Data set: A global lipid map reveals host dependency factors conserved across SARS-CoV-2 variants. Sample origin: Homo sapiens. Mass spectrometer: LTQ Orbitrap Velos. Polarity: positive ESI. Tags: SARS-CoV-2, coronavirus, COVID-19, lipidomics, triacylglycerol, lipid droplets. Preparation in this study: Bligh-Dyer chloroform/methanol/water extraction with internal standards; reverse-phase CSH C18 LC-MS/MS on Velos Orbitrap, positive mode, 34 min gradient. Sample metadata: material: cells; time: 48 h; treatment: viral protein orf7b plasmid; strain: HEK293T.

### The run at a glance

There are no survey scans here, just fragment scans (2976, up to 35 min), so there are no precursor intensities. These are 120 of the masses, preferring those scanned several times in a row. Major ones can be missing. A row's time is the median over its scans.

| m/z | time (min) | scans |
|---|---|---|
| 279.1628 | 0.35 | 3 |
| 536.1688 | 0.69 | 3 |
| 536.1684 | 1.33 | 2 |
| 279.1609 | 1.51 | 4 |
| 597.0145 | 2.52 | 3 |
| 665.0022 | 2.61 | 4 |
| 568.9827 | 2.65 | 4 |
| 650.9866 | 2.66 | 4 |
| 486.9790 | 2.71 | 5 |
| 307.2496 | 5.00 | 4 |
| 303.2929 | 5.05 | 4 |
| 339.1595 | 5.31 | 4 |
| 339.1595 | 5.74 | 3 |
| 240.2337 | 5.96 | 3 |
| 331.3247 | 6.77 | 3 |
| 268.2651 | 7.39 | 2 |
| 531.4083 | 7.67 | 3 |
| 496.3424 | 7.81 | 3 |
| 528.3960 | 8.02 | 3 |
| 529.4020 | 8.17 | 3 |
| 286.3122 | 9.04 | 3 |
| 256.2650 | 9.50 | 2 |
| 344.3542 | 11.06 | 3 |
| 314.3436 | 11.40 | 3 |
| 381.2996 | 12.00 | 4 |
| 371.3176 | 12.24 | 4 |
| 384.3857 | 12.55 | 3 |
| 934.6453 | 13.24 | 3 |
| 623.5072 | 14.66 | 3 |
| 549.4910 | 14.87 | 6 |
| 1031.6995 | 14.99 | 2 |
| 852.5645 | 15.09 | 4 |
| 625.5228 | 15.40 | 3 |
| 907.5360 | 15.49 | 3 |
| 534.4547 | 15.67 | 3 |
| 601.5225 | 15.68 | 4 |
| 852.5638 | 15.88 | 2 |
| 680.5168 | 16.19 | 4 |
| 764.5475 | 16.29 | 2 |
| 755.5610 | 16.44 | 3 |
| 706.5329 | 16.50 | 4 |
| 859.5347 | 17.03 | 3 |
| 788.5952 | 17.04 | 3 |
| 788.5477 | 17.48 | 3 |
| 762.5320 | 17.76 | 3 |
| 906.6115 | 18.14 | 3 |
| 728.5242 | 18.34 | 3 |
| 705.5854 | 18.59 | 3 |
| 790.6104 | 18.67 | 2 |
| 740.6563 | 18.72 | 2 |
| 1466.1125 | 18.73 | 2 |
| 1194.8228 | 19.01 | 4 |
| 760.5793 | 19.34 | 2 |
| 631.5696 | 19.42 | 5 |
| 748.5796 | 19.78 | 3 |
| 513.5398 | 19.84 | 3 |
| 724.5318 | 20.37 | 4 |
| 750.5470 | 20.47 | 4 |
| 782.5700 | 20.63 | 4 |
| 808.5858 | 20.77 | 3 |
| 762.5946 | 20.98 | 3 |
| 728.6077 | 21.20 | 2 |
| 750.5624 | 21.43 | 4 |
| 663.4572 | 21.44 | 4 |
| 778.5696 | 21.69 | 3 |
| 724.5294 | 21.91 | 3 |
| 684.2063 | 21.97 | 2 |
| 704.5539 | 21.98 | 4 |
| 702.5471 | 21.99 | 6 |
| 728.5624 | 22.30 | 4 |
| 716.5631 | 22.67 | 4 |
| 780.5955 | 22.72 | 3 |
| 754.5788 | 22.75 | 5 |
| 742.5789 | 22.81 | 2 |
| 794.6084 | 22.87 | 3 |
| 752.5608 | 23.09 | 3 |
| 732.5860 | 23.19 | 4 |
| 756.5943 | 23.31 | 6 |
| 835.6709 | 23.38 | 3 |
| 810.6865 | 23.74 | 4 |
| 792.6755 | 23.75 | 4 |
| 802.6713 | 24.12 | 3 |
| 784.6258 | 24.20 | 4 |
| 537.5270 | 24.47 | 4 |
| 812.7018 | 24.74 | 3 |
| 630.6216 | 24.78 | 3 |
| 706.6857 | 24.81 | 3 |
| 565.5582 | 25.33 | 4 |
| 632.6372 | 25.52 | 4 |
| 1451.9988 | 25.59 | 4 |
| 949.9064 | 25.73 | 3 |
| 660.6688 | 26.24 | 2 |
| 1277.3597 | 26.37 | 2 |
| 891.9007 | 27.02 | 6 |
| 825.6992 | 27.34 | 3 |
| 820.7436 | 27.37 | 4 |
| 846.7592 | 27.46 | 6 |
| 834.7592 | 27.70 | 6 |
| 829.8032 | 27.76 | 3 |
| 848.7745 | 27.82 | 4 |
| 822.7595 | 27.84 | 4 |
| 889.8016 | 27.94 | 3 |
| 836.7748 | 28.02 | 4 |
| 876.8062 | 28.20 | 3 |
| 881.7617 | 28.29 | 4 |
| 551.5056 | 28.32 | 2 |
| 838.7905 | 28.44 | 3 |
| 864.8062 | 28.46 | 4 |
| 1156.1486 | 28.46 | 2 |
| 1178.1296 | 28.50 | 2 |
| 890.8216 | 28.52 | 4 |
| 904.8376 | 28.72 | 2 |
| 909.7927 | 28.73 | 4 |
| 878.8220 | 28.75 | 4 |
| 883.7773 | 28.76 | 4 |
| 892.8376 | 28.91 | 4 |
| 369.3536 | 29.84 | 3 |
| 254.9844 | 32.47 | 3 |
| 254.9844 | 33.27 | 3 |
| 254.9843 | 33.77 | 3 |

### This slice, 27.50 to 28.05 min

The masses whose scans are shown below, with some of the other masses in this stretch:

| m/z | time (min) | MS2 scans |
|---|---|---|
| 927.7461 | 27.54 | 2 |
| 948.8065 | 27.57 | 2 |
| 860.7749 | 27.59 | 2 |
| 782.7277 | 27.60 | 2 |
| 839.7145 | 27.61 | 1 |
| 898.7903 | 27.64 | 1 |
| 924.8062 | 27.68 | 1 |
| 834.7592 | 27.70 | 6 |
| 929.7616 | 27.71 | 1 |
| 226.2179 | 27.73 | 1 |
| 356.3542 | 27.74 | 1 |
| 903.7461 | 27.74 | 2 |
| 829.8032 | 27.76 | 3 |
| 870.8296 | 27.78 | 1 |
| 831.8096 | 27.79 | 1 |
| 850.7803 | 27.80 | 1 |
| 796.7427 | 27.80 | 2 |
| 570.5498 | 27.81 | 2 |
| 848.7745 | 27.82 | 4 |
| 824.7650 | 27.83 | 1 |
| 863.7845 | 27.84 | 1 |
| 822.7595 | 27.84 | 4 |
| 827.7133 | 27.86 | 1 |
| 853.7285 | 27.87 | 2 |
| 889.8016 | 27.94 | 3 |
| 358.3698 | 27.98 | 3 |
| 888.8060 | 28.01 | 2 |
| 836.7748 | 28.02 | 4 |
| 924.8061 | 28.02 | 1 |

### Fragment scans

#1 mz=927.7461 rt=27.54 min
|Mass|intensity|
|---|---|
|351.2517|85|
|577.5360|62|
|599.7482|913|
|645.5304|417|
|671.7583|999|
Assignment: Composition C59H100NaO6+; not identified further. This scan alone may not settle the call.

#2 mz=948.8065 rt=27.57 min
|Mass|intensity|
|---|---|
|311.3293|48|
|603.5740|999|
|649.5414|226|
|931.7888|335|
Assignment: Ion formula probably C61H106NO6+.
Peak formulas, by exact mass:
- 603.5740 = C40H75O3+

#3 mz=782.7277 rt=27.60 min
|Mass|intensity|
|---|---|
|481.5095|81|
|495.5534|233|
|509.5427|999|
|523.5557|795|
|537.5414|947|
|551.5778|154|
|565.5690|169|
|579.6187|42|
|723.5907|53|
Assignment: Ion formula probably C48H96NO6+.

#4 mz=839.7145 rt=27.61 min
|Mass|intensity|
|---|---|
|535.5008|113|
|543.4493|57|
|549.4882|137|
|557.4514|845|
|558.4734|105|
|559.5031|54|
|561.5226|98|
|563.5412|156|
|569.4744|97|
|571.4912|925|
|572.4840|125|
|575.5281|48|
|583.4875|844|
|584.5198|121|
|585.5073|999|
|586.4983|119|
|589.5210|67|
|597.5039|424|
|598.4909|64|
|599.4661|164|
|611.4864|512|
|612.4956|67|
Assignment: Composition C52H96NaO6+; not identified further. This ion alone may not settle the call.

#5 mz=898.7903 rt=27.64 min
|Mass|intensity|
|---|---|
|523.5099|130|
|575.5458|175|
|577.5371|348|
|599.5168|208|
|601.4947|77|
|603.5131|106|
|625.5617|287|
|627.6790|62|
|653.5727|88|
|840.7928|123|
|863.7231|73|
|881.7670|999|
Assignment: Composition C57H104NO6+; not identified further.
Peak formulas, by exact mass:
- 881.7670 = C57H101O6+ (NH3 lost)
- 577.5371 = C41H69O+
- 575.5458 = C41H69N+•
- 523.5099 = C34H67O3+

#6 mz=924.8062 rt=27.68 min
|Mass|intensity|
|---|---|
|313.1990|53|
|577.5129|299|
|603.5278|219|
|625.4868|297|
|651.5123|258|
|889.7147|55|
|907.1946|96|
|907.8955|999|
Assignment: Composition C59H106NO6+; not identified further. Some main peaks are unassigned, so the spectrum may be mixed.

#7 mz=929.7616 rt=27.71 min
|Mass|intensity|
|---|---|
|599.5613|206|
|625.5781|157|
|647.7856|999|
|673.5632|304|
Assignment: Composition C59H102NaO6+; not identified further. This scan alone may not settle the call.

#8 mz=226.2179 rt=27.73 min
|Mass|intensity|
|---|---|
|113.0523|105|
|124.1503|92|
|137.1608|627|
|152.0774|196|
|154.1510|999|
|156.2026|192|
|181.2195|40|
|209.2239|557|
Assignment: Ion formula probably C14H28NO+. This scan alone may not settle the call. Some main peaks are unassigned, so the spectrum may be mixed.

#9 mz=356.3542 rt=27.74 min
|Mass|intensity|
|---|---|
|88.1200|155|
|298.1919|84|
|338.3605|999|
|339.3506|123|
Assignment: Likely formula C22H45NO2 ([M+H]+, ion C22H46NO2+). Some main peaks are unassigned, so the spectrum may be mixed.

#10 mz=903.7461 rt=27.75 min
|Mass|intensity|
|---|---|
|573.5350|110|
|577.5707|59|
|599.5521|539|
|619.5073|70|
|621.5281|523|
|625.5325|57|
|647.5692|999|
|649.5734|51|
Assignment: Composition C57H100NaO6+; not identified further. This scan alone may not settle the call.

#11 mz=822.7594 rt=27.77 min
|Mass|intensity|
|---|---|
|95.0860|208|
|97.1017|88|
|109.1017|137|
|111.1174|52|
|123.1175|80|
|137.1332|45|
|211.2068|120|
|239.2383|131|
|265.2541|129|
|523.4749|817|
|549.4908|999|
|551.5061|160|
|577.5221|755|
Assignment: Lipid: TG 48:1 (C51H96O6, [M+NH4]+). Sum composition; the individual chains are not resolved.
Peak formulas, by exact mass:
- 577.5221 = C37H69O4+
- 551.5061 = C35H67O4+
- 549.4908 = C35H65O4+
- 523.4749 = C33H63O4+
- 265.2541 = C18H33O+
- 239.2383 = C16H31O+
- 211.2068 = C14H27O+
- 137.1332 = C10H17+
- 123.1175 = C9H15+
- 111.1174 = C8H15+
- 109.1017 = C8H13+
- 97.1017 = C7H13+
- 95.0860 = C7H11+

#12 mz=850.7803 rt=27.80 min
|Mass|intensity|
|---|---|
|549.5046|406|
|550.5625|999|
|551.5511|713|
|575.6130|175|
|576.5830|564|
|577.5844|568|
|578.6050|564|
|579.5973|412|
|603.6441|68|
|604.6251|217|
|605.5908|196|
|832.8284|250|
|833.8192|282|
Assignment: Ion formula probably C53H102NO6+. The selected precursor is its M+2 isotope peak.

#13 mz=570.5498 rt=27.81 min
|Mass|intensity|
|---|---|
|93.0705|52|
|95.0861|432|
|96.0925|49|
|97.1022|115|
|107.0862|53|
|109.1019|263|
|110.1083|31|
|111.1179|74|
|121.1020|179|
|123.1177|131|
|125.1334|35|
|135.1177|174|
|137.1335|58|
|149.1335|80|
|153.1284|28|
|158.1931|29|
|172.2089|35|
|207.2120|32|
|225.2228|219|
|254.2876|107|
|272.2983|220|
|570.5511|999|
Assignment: By mass alone: 153.1284 C10H17O+, 149.1335 C11H17+, 137.1335 C10H17+, 135.1177 C10H15+, 125.1334 C9H17+, 123.1177 C9H15+, 121.1020 C9H13+, 111.1179 C8H15+, 109.1019 C8H13+, 107.0862 C8H11+, 97.1022 C7H13+, 95.0861 C7H11+, 93.0705 C7H9+.

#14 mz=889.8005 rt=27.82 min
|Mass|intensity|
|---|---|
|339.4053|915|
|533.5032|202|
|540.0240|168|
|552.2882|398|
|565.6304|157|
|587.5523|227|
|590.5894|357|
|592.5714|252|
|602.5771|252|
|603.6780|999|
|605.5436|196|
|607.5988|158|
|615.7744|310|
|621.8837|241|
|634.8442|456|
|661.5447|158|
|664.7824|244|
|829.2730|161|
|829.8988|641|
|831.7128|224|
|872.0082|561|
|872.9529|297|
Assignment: Ion formula probably C55H105N2O6+. This ion alone may not settle the call.

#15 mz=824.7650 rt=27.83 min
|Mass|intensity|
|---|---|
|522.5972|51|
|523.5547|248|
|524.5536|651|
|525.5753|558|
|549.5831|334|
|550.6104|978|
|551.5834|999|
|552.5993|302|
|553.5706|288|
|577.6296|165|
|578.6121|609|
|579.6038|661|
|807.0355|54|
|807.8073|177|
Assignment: Ion formula probably C51H100NO6+. The selected precursor is its M+2 isotope peak.

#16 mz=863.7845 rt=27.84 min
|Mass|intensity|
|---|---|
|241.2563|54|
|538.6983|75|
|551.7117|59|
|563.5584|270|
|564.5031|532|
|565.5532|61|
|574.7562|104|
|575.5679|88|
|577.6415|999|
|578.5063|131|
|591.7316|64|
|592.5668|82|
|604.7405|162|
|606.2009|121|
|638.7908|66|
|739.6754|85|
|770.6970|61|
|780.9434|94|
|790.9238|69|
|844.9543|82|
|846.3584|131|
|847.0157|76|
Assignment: Ion formula probably C53H103N2O6+. This ion alone may not settle the call.
Peak formulas, by exact mass:
- 578.5063 = C35H66N2O4+•
- 577.6415 = C39H81N2+
- 564.5031 = C35H66NO4+

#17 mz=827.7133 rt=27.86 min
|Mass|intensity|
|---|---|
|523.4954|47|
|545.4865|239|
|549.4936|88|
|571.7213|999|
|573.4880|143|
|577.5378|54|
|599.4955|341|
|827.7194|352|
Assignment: Elutes with scan 11, and the two masses fit one molecule, C51H96O6, as [M+NH4]+ there and [M+Na]+ here. So this ion is probably C51H96NaO6+.

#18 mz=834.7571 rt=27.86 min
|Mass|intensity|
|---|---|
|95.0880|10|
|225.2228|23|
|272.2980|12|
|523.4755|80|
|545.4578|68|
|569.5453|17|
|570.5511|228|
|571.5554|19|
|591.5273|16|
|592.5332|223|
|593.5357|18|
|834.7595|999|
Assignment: Ion formula probably C52H100NO6+. This scan alone may not settle the call.
Peak formulas, by exact mass:
- 834.7595 = precursor
- 592.5332 = C37H70NO4+
- 523.4755 = C33H63O4+
- 225.2228 = C15H29O+

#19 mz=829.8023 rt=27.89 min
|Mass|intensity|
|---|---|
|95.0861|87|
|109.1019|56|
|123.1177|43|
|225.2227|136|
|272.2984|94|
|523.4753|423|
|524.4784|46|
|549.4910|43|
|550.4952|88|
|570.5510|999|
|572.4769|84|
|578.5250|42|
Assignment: By mass alone: 109.1019 C8H13+, 95.0861 C7H11+.

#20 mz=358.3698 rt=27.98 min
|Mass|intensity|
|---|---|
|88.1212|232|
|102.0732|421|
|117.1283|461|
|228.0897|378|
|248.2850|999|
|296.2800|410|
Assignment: Composition C22H48NO2+; not identified further.

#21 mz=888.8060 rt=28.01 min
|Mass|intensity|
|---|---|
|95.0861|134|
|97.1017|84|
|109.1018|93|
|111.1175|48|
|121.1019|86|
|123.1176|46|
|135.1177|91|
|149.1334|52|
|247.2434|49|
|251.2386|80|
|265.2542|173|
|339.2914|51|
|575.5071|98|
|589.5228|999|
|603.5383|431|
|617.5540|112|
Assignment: Level 3: TG 53:3 | C56H102O6 | [M+NH4]+. Sum composition; the individual chains are not resolved.
Peak formulas, by exact mass:
- 617.5540 = C40H73O4+
- 603.5383 = C39H71O4+
- 589.5228 = C38H69O4+
- 575.5071 = C37H67O4+
- 339.2914 = C21H39O3+
- 265.2542 = C18H33O+
- 251.2386 = C17H31O+
- 247.2434 = C18H31+
- 149.1334 = C11H17+
- 135.1177 = C10H15+
- 123.1176 = C9H15+
- 121.1019 = C9H13+
- 111.1175 = C8H15+
- 109.1018 = C8H13+
- 97.1017 = C7H13+
- 95.0861 = C7H11+

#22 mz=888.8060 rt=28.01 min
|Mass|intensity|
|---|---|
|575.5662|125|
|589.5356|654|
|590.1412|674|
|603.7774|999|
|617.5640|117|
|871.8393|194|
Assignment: Ion formula probably C56H106NO6+.

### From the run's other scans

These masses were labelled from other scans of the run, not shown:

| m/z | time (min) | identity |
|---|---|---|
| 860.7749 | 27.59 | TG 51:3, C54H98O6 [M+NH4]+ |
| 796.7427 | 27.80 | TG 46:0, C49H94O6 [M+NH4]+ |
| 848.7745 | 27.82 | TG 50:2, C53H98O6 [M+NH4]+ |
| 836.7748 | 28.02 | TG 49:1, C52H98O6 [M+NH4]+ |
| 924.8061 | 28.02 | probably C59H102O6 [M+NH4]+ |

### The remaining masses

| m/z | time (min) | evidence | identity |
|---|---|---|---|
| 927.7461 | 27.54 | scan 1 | probably C59H100NaO6+ |
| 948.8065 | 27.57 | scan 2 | tentatively C61H106NO6+ |
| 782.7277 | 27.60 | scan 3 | tentatively C48H96NO6+ |
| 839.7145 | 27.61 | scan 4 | probably C52H96NaO6+ |
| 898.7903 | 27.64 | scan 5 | C57H104NO6+ |
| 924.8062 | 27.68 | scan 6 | probably C59H106NO6+ (the spectrum may be mixed) |
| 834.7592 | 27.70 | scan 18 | tentatively C52H100NO6+ |
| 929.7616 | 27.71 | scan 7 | probably C59H102NaO6+ |
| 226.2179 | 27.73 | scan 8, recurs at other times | tentatively C14H28NO+ (the spectrum may be mixed) (perhaps background, or a peak's tail) |
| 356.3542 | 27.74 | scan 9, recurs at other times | probably C22H45NO2 [M+H]+ (the spectrum may be mixed) (perhaps background, or a peak's tail) |
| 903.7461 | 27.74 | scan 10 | probably C57H100NaO6+ |
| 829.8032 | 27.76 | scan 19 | unknown |
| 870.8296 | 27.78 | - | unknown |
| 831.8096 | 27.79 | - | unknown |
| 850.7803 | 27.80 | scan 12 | perhaps an isotope peak of C53H102NO6+ |
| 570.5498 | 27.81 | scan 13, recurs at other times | unknown (perhaps background, or a peak's tail) |
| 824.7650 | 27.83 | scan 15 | perhaps an isotope peak of C51H100NO6+ |
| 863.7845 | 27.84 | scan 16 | tentatively C53H103N2O6+ |
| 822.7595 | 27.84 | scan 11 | TG 48:1, C51H96O6 [M+NH4]+ |
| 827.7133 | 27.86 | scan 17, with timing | probably [M+Na]+ of the molecule that gives 822.7595 (TG 48:1) |
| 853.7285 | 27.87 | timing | probably [M+Na]+ of the molecule that gives 848.7745 (TG 50:2) |
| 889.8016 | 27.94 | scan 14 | tentatively C55H105N2O6+ |
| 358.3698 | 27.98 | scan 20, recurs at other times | probably C22H48NO2+ (perhaps background, or a peak's tail) |
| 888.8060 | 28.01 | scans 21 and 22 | TG 53:3, C56H102O6 [M+NH4]+ |

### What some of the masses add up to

- At 27.82 min, 2 masses probably come from one molecule, TG 50:2 (C53H98O6): 848.7745 [M+NH4]+ and 853.7285 [M+Na]+.
- At 27.84 min, 2 masses probably come from one molecule, TG 48:1 (C51H96O6): 822.7595 [M+NH4]+ and 827.7133 [M+Na]+.